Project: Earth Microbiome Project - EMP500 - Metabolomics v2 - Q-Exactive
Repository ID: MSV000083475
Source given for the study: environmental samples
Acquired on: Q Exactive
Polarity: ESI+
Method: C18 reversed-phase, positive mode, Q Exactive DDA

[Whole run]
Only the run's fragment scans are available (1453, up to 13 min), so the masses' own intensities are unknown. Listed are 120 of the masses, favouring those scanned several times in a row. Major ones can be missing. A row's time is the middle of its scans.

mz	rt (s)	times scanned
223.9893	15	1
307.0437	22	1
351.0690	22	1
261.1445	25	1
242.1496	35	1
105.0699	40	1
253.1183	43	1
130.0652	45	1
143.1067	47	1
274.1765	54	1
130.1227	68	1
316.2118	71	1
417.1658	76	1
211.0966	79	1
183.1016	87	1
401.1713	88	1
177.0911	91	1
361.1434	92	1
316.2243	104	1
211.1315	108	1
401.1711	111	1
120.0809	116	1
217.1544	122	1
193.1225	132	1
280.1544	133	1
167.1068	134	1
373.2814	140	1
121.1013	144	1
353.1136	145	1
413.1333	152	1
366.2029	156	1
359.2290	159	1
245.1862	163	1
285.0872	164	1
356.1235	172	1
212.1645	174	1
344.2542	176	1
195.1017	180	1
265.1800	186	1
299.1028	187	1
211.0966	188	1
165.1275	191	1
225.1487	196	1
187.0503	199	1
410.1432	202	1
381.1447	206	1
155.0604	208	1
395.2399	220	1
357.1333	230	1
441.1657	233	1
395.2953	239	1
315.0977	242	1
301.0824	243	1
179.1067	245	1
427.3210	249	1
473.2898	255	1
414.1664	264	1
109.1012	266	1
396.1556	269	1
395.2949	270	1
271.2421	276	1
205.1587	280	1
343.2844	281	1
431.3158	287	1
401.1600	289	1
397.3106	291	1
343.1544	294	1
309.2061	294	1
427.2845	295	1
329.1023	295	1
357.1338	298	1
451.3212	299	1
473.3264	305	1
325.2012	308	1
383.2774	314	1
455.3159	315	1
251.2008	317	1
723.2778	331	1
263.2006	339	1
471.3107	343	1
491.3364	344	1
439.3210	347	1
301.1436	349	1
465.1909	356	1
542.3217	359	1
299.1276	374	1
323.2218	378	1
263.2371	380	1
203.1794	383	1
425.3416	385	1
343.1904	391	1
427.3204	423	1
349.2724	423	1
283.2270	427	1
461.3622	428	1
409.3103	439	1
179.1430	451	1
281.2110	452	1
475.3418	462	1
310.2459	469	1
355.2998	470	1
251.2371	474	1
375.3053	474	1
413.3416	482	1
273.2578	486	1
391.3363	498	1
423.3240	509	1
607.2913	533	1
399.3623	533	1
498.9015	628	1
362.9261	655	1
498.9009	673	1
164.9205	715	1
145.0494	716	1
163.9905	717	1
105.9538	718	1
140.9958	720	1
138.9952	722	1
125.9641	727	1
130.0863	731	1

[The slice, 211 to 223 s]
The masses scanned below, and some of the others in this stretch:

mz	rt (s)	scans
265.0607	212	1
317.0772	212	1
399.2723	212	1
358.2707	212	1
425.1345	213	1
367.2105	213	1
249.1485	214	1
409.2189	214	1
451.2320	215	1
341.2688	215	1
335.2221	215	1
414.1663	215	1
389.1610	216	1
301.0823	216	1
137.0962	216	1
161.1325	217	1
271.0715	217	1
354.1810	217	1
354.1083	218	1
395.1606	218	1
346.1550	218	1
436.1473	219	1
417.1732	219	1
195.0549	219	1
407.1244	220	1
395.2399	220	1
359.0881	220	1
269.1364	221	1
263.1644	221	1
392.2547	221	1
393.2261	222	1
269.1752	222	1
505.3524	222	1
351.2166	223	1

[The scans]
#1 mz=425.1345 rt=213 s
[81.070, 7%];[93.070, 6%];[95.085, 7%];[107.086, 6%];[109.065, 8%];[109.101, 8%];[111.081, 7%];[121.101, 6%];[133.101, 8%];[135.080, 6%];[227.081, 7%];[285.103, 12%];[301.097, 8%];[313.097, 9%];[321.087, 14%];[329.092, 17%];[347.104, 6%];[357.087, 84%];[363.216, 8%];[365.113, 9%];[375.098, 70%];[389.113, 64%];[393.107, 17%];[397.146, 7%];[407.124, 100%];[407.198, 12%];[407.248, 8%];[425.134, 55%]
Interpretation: Likely formula C22H20N2O7 ([M+H]+, ion C22H21N2O7+).
Annotated peaks:
  425.134 precursor
  407.124 C22H19N2O6+ loss of H2O
  389.113 C22H17N2O5+ loss of 2 H2O
  375.098 C21H15N2O5+
  365.113 C20H17N2O5+ loss of C2H4O2
  357.087 C21H13N2O4+
  347.104 C20H15N2O4+ loss of C2H6O3
  329.092 C20H13N2O3+
  321.087 C18H13N2O4+
  313.097 C20H13N2O2+
  301.097 C19H13N2O2+
  285.103 C19H13N2O+
  227.081 C13H11N2O2+
  135.080 C9H11O+
  111.081 C7H11O+
  109.101 C8H13+
  109.065 C7H9O+
  107.086 C8H11+
  95.085 C7H11+
  93.070 C7H9+
  81.070 C6H9+

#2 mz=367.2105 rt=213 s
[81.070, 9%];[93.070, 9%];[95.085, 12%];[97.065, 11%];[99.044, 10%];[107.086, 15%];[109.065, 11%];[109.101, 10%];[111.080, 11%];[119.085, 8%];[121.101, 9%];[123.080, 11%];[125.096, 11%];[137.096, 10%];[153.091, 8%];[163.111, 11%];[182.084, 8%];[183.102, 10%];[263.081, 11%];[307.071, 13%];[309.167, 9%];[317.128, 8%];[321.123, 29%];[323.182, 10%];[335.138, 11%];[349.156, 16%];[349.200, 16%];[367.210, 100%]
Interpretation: Ion formula C20H31O6+; adduct and structure open. Another ion of the same compound would help confirm this.
Annotated peaks:
  367.210 precursor
  349.200 C20H29O5+ loss of H2O
  183.102 C10H15O3+
  163.111 C11H15O+
  153.091 C9H13O2+
  137.096 C9H13O+
  125.096 C8H13O+
  123.080 C8H11O+
  119.085 C9H11+
  111.080 C7H11O+
  109.101 C8H13+
  109.065 C7H9O+
  107.086 C8H11+
  99.044 C5H7O2+
  97.065 C6H9O+
  95.085 C7H11+
  93.070 C7H9+
  81.070 C6H9+

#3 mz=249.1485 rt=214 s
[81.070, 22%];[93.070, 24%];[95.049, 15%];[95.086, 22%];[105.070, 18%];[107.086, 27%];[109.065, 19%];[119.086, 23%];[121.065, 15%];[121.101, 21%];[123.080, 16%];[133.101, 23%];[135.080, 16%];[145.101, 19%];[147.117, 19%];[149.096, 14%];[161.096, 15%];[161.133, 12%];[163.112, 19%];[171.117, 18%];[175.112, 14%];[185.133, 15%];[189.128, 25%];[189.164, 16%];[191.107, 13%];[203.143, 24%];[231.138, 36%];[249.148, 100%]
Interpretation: Precursor ion composition C15H21O3+; no structure assigned.
Annotated peaks:
  249.148 precursor
  231.138 C15H19O2+ loss of H2O
  203.143 C14H19O+ loss of CH2O2
  191.107 C12H15O2+ loss of C3H6O
  189.128 C13H17O+ loss of C2H4O2
  185.133 C14H17+ loss of CH2O2 + H2O
  175.112 C12H15O+ loss of C3H6O2
  171.117 C13H15+ loss of C2H6O3
  163.112 C11H15O+ loss of C4H6O2
  161.133 C12H17+ loss of C3H4O3
  161.096 C11H13O+ loss of C4H8O2
  149.096 C10H13O+
  135.080 C9H11O+
  123.080 C8H11O+
  121.065 C8H9O+
  119.086 C9H11+
  109.065 C7H9O+
  107.086 C8H11+
  105.070 C8H9+
  95.086 C7H11+
  95.049 C6H7O+
  93.070 C7H9+
  81.070 C6H9+

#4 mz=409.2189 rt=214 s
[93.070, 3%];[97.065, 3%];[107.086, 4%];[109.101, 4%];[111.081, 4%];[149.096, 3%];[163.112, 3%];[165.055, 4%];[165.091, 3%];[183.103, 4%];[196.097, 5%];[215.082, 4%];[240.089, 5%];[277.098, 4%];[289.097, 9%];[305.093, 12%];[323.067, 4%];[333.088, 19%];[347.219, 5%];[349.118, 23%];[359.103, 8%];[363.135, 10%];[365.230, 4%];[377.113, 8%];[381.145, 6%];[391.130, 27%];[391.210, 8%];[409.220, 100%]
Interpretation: Tentative composition C20H34NaO7+. This scan alone may not settle the call.

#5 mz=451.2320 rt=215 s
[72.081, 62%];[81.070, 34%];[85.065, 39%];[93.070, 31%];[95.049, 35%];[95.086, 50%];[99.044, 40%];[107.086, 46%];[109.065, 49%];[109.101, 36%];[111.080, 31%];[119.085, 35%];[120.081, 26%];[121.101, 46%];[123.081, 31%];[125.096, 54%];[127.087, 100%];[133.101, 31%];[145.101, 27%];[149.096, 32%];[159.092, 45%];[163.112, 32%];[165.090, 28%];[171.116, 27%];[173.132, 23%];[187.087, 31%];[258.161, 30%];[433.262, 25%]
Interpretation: Fragments with one fitting formula: 173.132 C13H17+, 171.116 C13H15+, 163.112 C11H15O+, 159.092 C10H11N2+, 149.096 C10H13O+, 127.087 C6H11N2O+, 125.096 C8H13O+, 123.081 C8H11O+, 120.081 C8H10N+, 119.085 C9H11+, 111.080 C7H11O+, 109.101 C8H13+, 109.065 C7H9O+, 107.086 C8H11+, 99.044 C5H7O2+, 95.086 C7H11+, 95.049 C6H7O+, 93.070 C7H9+, 85.065 C5H9O+, 81.070 C6H9+, 72.081 C4H10N+. Often a marker: 159.092 (tryptophan immonium), 120.081 (phenylalanine immonium); isomers are possible. No confident formula. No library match.

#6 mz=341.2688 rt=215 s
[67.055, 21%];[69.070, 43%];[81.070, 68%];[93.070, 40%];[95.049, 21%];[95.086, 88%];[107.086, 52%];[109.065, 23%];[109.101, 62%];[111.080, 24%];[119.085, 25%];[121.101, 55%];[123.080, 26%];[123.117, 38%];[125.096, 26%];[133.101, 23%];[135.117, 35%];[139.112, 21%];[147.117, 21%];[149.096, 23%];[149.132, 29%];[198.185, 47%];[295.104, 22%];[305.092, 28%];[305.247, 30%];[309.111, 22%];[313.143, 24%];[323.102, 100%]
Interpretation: Likely formula C20H36O4 ([M+H]+, ion C20H37O4+).
Annotated peaks:
  305.247 C20H33O2+ loss of 2 H2O
  149.132 C11H17+
  149.096 C10H13O+
  139.112 C9H15O+
  125.096 C8H13O+
  123.117 C9H15+
  123.080 C8H11O+
  119.085 C9H11+
  111.080 C7H11O+
  109.101 C8H13+
  109.065 C7H9O+
  107.086 C8H11+
  95.086 C7H11+
  95.049 C6H7O+
  93.070 C7H9+
  81.070 C6H9+
  69.070 C5H9+
  67.055 C5H7+

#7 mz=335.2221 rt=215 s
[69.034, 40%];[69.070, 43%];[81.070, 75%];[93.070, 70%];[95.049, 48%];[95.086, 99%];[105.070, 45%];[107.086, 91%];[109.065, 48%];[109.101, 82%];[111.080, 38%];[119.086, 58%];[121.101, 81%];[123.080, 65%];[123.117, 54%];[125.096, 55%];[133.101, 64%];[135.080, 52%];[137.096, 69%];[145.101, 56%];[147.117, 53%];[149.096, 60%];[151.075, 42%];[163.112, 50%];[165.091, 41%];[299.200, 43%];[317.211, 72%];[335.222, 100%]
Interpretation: Likely formula C20H30O4 ([M+H]+, ion C20H31O4+). This scan alone may not settle the call.
Annotated peaks:
  335.222 precursor
  317.211 C20H29O3+ loss of H2O
  299.200 C20H27O2+ loss of 2 H2O
  165.091 C10H13O2+
  163.112 C11H15O+
  151.075 C9H11O2+
  149.096 C10H13O+
  137.096 C9H13O+
  135.080 C9H11O+
  125.096 C8H13O+
  123.117 C9H15+
  123.080 C8H11O+
  119.086 C9H11+
  111.080 C7H11O+
  109.101 C8H13+
  109.065 C7H9O+
  107.086 C8H11+
  105.070 C8H9+
  95.086 C7H11+
  95.049 C6H7O+
  93.070 C7H9+
  81.070 C6H9+
  69.070 C5H9+
  69.034 C4H5O+

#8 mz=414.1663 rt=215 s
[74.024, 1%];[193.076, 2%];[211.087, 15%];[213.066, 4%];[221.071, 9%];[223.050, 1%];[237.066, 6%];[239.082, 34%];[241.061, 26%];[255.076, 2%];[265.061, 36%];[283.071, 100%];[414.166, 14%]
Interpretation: Likely formula C21H23N3O6 ([M+H]+, ion C21H24N3O6+). Class: Harmala alkaloids.
Annotated peaks:
  414.166 precursor
  283.071 C15H11N2O4+
  265.061 C15H9N2O3+
  241.061 C13H9N2O3+
  239.082 C14H11N2O2+
  237.066 C14H9N2O2+
  221.071 C14H9N2O+
  211.087 C13H11N2O+
Candidates for C21H23N3O6 [M+H]+, with the chance of each:
  CC(C)CC(NC(=O)CC(O)c1nc(C(=O)O)cc2c1[nH]c1ccccc12)C(=O)O (in silico) 0.15
  CCC(C)C(NC(=O)CC(O)c1nc(C(=O)O)cc2c1[nH]c1ccccc12)C(=O)O (in silico) 0.03
  none of these 0.82

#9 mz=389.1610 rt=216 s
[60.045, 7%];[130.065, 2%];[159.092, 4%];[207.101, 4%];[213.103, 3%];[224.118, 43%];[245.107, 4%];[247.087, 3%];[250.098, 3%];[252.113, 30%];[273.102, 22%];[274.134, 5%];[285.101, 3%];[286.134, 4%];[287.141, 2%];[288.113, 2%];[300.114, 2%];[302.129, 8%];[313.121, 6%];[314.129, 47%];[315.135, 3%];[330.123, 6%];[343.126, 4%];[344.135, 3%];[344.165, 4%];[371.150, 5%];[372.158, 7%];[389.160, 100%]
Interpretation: Tentative composition C22H21N4O3+.
Annotated peaks:
  389.160 precursor
  372.158 C22H20N4O2+•
  371.150 C22H19N4O2+ loss of H2O
  330.123 C20H16N3O2+ loss of C2H5NO
  314.129 C20H16N3O+ loss of C2H5NO2
  313.121 C20H15N3O+•
  302.129 C19H16N3O+ loss of C3H5NO2
  300.114 C19H14N3O+ loss of C3H7NO2
  288.113 C18H14N3O+
  286.134 C19H16N3+
  274.134 C18H16N3+
  273.102 C18H13N2O+
  252.113 C15H14N3O+
  250.098 C15H12N3O+
  247.087 C16H11N2O+
  245.107 C17H13N2+
  224.118 C14H14N3+
  213.103 C13H13N2O+
  207.101 C12H15O3+
  159.092 C10H11N2+
  130.065 C9H8N+
  60.045 C2H6NO+

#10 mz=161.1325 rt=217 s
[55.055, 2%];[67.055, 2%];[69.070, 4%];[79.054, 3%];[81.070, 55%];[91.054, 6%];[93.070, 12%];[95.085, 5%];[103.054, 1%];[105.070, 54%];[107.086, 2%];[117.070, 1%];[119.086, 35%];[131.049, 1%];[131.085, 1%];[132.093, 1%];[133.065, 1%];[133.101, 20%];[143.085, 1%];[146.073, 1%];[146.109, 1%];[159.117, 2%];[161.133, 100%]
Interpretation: Ion formula C12H17+; adduct and structure open.
Annotated peaks:
  161.133 precursor
  119.086 C9H11+ loss of C3H6
  107.086 C8H11+ loss of C4H6
  105.070 C8H9+ loss of C4H8
  95.085 C7H11+ loss of C5H6
  93.070 C7H9+ loss of C5H8
  91.054 C7H7+ loss of C5H10
  81.070 C6H9+ loss of C6H8
  79.054 C6H7+ loss of C6H10
  69.070 C5H9+ loss of C7H8

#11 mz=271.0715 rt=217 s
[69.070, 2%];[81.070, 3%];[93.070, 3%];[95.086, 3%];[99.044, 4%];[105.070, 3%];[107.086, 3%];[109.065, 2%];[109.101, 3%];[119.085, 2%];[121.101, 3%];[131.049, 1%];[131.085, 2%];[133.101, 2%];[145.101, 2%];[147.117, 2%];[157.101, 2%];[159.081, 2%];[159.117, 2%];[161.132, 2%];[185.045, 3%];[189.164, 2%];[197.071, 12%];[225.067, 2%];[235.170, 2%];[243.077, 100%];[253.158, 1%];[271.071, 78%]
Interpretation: Likely formula C14H10N2O4 ([M+H]+, ion C14H11N2O4+).
Annotated peaks:
  271.071 precursor
  243.077 C13H11N2O3+ loss of CO
  197.071 C12H9N2O+ loss of C2H2O3

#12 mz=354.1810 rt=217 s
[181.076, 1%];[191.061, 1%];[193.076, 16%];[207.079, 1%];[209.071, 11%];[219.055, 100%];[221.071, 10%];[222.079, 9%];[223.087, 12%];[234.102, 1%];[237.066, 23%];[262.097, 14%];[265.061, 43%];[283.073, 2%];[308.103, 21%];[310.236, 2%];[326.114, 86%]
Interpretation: Tentative composition C20H24N3O3+. Another ion of the same compound would help confirm this. Much of the strong signal is not assigned to this ion.

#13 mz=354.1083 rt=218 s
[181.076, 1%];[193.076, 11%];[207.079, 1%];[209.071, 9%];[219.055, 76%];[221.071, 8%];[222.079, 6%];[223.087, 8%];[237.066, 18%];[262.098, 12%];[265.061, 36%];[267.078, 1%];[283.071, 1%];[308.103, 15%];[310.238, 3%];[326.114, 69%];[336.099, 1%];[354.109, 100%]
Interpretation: Likely formula C18H15N3O5 ([M+H]+, ion C18H16N3O5+).
Annotated peaks:
  354.109 precursor
  326.114 C17H16N3O4+ loss of CO
  308.103 C17H14N3O3+ loss of CH2O2
  265.061 C15H9N2O3+ loss of C3H7NO2
  262.098 C16H12N3O+ loss of C2H4O4
  237.066 C14H9N2O2+
  223.087 C14H11N2O+
  221.071 C14H9N2O+
  209.071 C13H9N2O+
  193.076 C13H9N2+

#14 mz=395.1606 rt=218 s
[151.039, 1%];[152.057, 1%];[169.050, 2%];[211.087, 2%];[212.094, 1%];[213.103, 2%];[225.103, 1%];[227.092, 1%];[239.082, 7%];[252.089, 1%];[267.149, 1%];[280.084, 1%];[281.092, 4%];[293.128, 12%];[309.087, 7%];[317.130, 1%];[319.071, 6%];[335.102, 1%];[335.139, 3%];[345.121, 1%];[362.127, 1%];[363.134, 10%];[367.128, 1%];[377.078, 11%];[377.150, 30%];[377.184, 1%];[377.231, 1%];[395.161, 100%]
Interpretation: Likely formula C22H22N2O5 ([M+H]+, ion C22H23N2O5+).
Annotated peaks:
  395.161 precursor
  377.150 C22H21N2O4+ loss of H2O
  363.134 C21H19N2O4+ loss of CH4O
  335.139 C20H19N2O3+ loss of C2H4O2
  309.087 C17H13N2O4+ loss of C5H10O
  293.128 C18H17N2O2+
  281.092 C16H13N2O3+
  267.149 C17H19N2O+
  239.082 C14H11N2O2+
  225.103 C14H13N2O+
  213.103 C13H13N2O+
  211.087 C13H11N2O+
  169.050 C8H9O4+

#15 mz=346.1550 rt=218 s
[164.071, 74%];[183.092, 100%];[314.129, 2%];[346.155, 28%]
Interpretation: Likely formula C21H19N3O2 ([M+H]+, ion C21H20N3O2+).
Annotated peaks:
  346.155 precursor
  183.092 C12H11N2+
  164.071 C9H10NO2+
Candidates for C21H19N3O2 [M+H]+, with the chance of each:
  Lyaline, C=CC1=CNC=C(C(=O)OC)C1Cc1nccc2c1[nH]c1ccccc12 0.29
  C=CC1C2Cc3nccc4c5ccccc5n(c34)C1NC=C2C(=O)OC 0.08
  none of these 0.63

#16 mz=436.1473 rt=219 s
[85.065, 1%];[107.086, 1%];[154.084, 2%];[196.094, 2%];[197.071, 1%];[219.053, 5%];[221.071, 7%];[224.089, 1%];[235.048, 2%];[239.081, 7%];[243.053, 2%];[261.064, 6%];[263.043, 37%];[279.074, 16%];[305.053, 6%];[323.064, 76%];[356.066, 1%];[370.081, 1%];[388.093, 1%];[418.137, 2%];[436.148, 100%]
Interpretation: Appears at about the same time as scan 8, and together they fit one molecule, C21H23N3O6, as [M+H]+ there and [M+Na]+ here. That would make the ion C21H23N3NaO6+.
Annotated peaks:
  436.148 precursor
  323.064 C15H12N2NaO5+
  305.053 C15H10N2NaO4+
  279.074 C14H12N2NaO3+
  263.043 C13H8N2NaO3+
  261.064 C14H10N2NaO2+
  239.081 C14H11N2O2+
  221.071 C14H9N2O+
  219.053 C12H8N2NaO+

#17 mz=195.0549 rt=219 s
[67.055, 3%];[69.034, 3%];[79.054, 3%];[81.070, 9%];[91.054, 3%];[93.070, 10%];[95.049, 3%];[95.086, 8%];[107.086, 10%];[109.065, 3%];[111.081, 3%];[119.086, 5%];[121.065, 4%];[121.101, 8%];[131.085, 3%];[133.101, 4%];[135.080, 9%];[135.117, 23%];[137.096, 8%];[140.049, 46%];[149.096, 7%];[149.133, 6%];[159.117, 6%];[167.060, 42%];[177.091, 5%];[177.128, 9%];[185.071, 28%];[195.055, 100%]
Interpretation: Mass differences fit CO to 167.060. Fragments with one fitting formula: 91.054 C7H7+, 79.054 C6H7+, 69.034 C4H5O+. No confident formula. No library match.

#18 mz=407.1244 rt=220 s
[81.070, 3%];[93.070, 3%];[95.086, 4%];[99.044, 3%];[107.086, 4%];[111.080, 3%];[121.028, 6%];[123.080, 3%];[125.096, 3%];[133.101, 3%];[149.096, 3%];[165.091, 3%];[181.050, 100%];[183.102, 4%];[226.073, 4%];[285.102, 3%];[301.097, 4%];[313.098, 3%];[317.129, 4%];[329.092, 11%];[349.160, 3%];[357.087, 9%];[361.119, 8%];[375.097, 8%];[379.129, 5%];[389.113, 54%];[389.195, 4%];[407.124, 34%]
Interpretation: Likely formula C22H18N2O6 ([M+H]+, ion C22H19N2O6+).
Annotated peaks:
  407.124 precursor
  389.113 C22H17N2O5+ loss of H2O
  379.129 C21H19N2O5+ loss of CO
  375.097 C21H15N2O5+ loss of CH4O
  361.119 C21H17N2O4+ loss of CH2O2
  357.087 C21H13N2O4+
  329.092 C20H13N2O3+ loss of C2H6O3
  317.129 C20H17N2O2+ loss of C2H2O4
  181.050 C9H9O4+
  121.028 C7H5O2+

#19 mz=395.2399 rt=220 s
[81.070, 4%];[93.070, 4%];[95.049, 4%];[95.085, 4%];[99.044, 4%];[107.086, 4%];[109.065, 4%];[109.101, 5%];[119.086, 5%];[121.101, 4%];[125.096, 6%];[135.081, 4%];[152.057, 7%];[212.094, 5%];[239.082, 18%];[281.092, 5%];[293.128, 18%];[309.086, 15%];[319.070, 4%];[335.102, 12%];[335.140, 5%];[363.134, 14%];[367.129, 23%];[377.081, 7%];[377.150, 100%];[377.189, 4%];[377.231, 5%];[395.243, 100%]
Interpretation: Tentative composition C20H36NaO6+. This scan alone may not settle the call.

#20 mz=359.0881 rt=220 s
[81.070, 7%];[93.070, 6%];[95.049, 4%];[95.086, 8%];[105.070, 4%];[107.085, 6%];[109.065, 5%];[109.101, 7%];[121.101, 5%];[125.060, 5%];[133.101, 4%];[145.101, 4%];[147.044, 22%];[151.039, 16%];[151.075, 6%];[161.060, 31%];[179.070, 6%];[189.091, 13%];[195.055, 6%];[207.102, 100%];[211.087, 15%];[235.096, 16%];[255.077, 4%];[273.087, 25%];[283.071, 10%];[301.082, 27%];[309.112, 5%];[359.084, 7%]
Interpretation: Mass differences fit C3H2O3 to 273.087. Ranked ion formulas (unconfirmed): C17H15N2O7+ 0.65. If right, neutral C17H14N2O7, [M+H]+. Under C17H15N2O7+: assigned product ions: 301.082 C15H13N2O5+, 283.071 C15H11N2O4+, 273.087 C14H13N2O4+, 255.077 C14H11N2O3+, 211.087 C13H11N2O+, 195.055 C12H7N2O+, 179.070 C10H11O3+, 161.060 C10H9O2+, 151.075 C9H11O2+, 151.039 C8H7O3+, 147.044 C9H7O2+, 125.060 C7H9O2+, 109.065 C7H9O+, 105.070 C8H9+, 95.049 C6H7O+, 93.070 C7H9+, 81.070 C6H9+. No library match.

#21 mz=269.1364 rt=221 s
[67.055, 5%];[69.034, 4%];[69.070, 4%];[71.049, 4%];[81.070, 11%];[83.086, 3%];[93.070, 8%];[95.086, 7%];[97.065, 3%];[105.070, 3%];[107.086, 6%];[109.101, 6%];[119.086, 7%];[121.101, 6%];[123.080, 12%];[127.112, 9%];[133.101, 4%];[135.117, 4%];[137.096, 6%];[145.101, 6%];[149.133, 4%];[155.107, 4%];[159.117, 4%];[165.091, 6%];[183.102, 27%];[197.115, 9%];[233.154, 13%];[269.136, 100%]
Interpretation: Tentative composition C12H22NaO5+. Another ion of the same compound would help confirm this.
Annotated peaks:
  269.136 precursor
  197.115 C9H18NaO3+ loss of C3H4O2
  183.102 C10H15O3+
  165.091 C10H13O2+
  155.107 C9H15O2+
  149.133 C11H17+
  137.096 C9H13O+
  127.112 C8H15O+
  123.080 C8H11O+
  119.086 C9H11+
  109.101 C8H13+
  107.086 C8H11+
  105.070 C8H9+
  97.065 C6H9O+
  95.086 C7H11+
  93.070 C7H9+
  83.086 C6H11+
  81.070 C6H9+
  71.049 C4H7O+
  69.070 C5H9+
  69.034 C4H5O+
  67.055 C5H7+

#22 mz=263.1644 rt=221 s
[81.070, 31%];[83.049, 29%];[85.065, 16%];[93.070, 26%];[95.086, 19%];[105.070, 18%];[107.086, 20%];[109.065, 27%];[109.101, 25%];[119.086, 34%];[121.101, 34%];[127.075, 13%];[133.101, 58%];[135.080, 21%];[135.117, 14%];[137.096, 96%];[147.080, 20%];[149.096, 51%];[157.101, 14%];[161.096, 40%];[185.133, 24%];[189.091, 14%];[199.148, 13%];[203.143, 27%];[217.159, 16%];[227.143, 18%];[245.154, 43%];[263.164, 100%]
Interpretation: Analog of Rupestonic acid (C=C(C(=O)O)C1CCC(C)C2CC(=O)C(C)=C2C1); mass difference +14.0157, +CH2. (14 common, 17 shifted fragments) So [M+H]+ of C16H22O3. Treat the relationship as a lead only.
Annotated peaks:
  263.164 precursor
  245.154 C16H21O2+ loss of H2O
  227.143 C16H19O+ loss of 2 H2O
  217.159 C15H21O+ loss of CH2O2
  203.143 C14H19O+ loss of C2H4O2
  199.148 C15H19+ loss of CH2O2 + H2O
  189.091 C12H13O2+ loss of C4H10O
  185.133 C14H17+ loss of C2H6O3
  161.096 C11H13O+
  157.101 C12H13+
  149.096 C10H13O+
  147.080 C10H11O+
  137.096 C9H13O+
  135.080 C9H11O+
  119.086 C9H11+
  109.101 C8H13+
  109.065 C7H9O+
  107.086 C8H11+
  105.070 C8H9+
  95.086 C7H11+
  93.070 C7H9+
  83.049 C5H7O+
  81.070 C6H9+

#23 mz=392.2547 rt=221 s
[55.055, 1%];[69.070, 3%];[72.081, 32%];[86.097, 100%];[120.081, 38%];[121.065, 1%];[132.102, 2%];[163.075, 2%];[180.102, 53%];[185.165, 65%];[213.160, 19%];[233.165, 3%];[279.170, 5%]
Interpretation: Likely formula C21H33N3O4 ([M+H]+, ion C21H34N3O4+). Class: Polypeptides.
Annotated peaks:
  279.170 C15H23N2O3+
  213.160 C11H21N2O2+
  185.165 C10H21N2O+
  180.102 C10H14NO2+
  120.081 C8H10N+
  86.097 C5H12N+
  72.081 C4H10N+

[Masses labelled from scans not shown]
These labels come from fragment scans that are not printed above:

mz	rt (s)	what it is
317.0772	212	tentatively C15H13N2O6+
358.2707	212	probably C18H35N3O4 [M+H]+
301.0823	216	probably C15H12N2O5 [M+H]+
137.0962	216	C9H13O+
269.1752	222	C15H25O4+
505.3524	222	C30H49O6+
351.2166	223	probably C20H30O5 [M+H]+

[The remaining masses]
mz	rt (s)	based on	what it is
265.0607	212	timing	probably [M+H-2H2O]+ of the molecule that gives 301.0823 (C15H12N2O5)
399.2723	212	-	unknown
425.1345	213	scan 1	probably C22H20N2O7 [M+H]+
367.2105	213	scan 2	probably C20H31O6+
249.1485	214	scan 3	C15H21O3+
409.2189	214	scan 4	tentatively C20H34NaO7+
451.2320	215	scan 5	unknown
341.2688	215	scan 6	probably C20H36O4 [M+H]+
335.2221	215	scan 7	probably C20H30O4 [M+H]+
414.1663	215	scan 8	probably C21H23N3O6 [M+H]+
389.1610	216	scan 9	tentatively C22H21N4O3+
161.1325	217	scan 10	C12H17+
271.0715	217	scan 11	probably C14H10N2O4 [M+H]+
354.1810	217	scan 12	tentatively C20H24N3O3+ (the spectrum may be mixed)
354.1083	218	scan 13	probably C18H15N3O5 [M+H]+
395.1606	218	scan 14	probably C22H22N2O5 [M+H]+
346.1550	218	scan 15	probably C21H19N3O2 [M+H]+
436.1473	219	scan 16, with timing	probably [M+Na]+ of the molecule that gives 414.1663 (C21H23N3O6)
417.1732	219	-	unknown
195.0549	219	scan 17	unknown
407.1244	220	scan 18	probably C22H18N2O6 [M+H]+
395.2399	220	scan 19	tentatively C20H36NaO6+
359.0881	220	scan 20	unknown
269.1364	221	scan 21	tentatively C12H22NaO5+
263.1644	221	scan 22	probably C16H22O3 [M+H]+
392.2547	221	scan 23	probably C21H33N3O4 [M+H]+
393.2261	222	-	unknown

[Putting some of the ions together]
- At 215 s, 2 masses probably come from one molecule, C21H23N3O6: 414.1663 [M+H]+ and 436.1473 [M+Na]+.
- At 216 s, 2 masses probably come from one molecule, C15H12N2O5: 301.0823 [M+H]+ and 265.0607 [M+H-2H2O]+.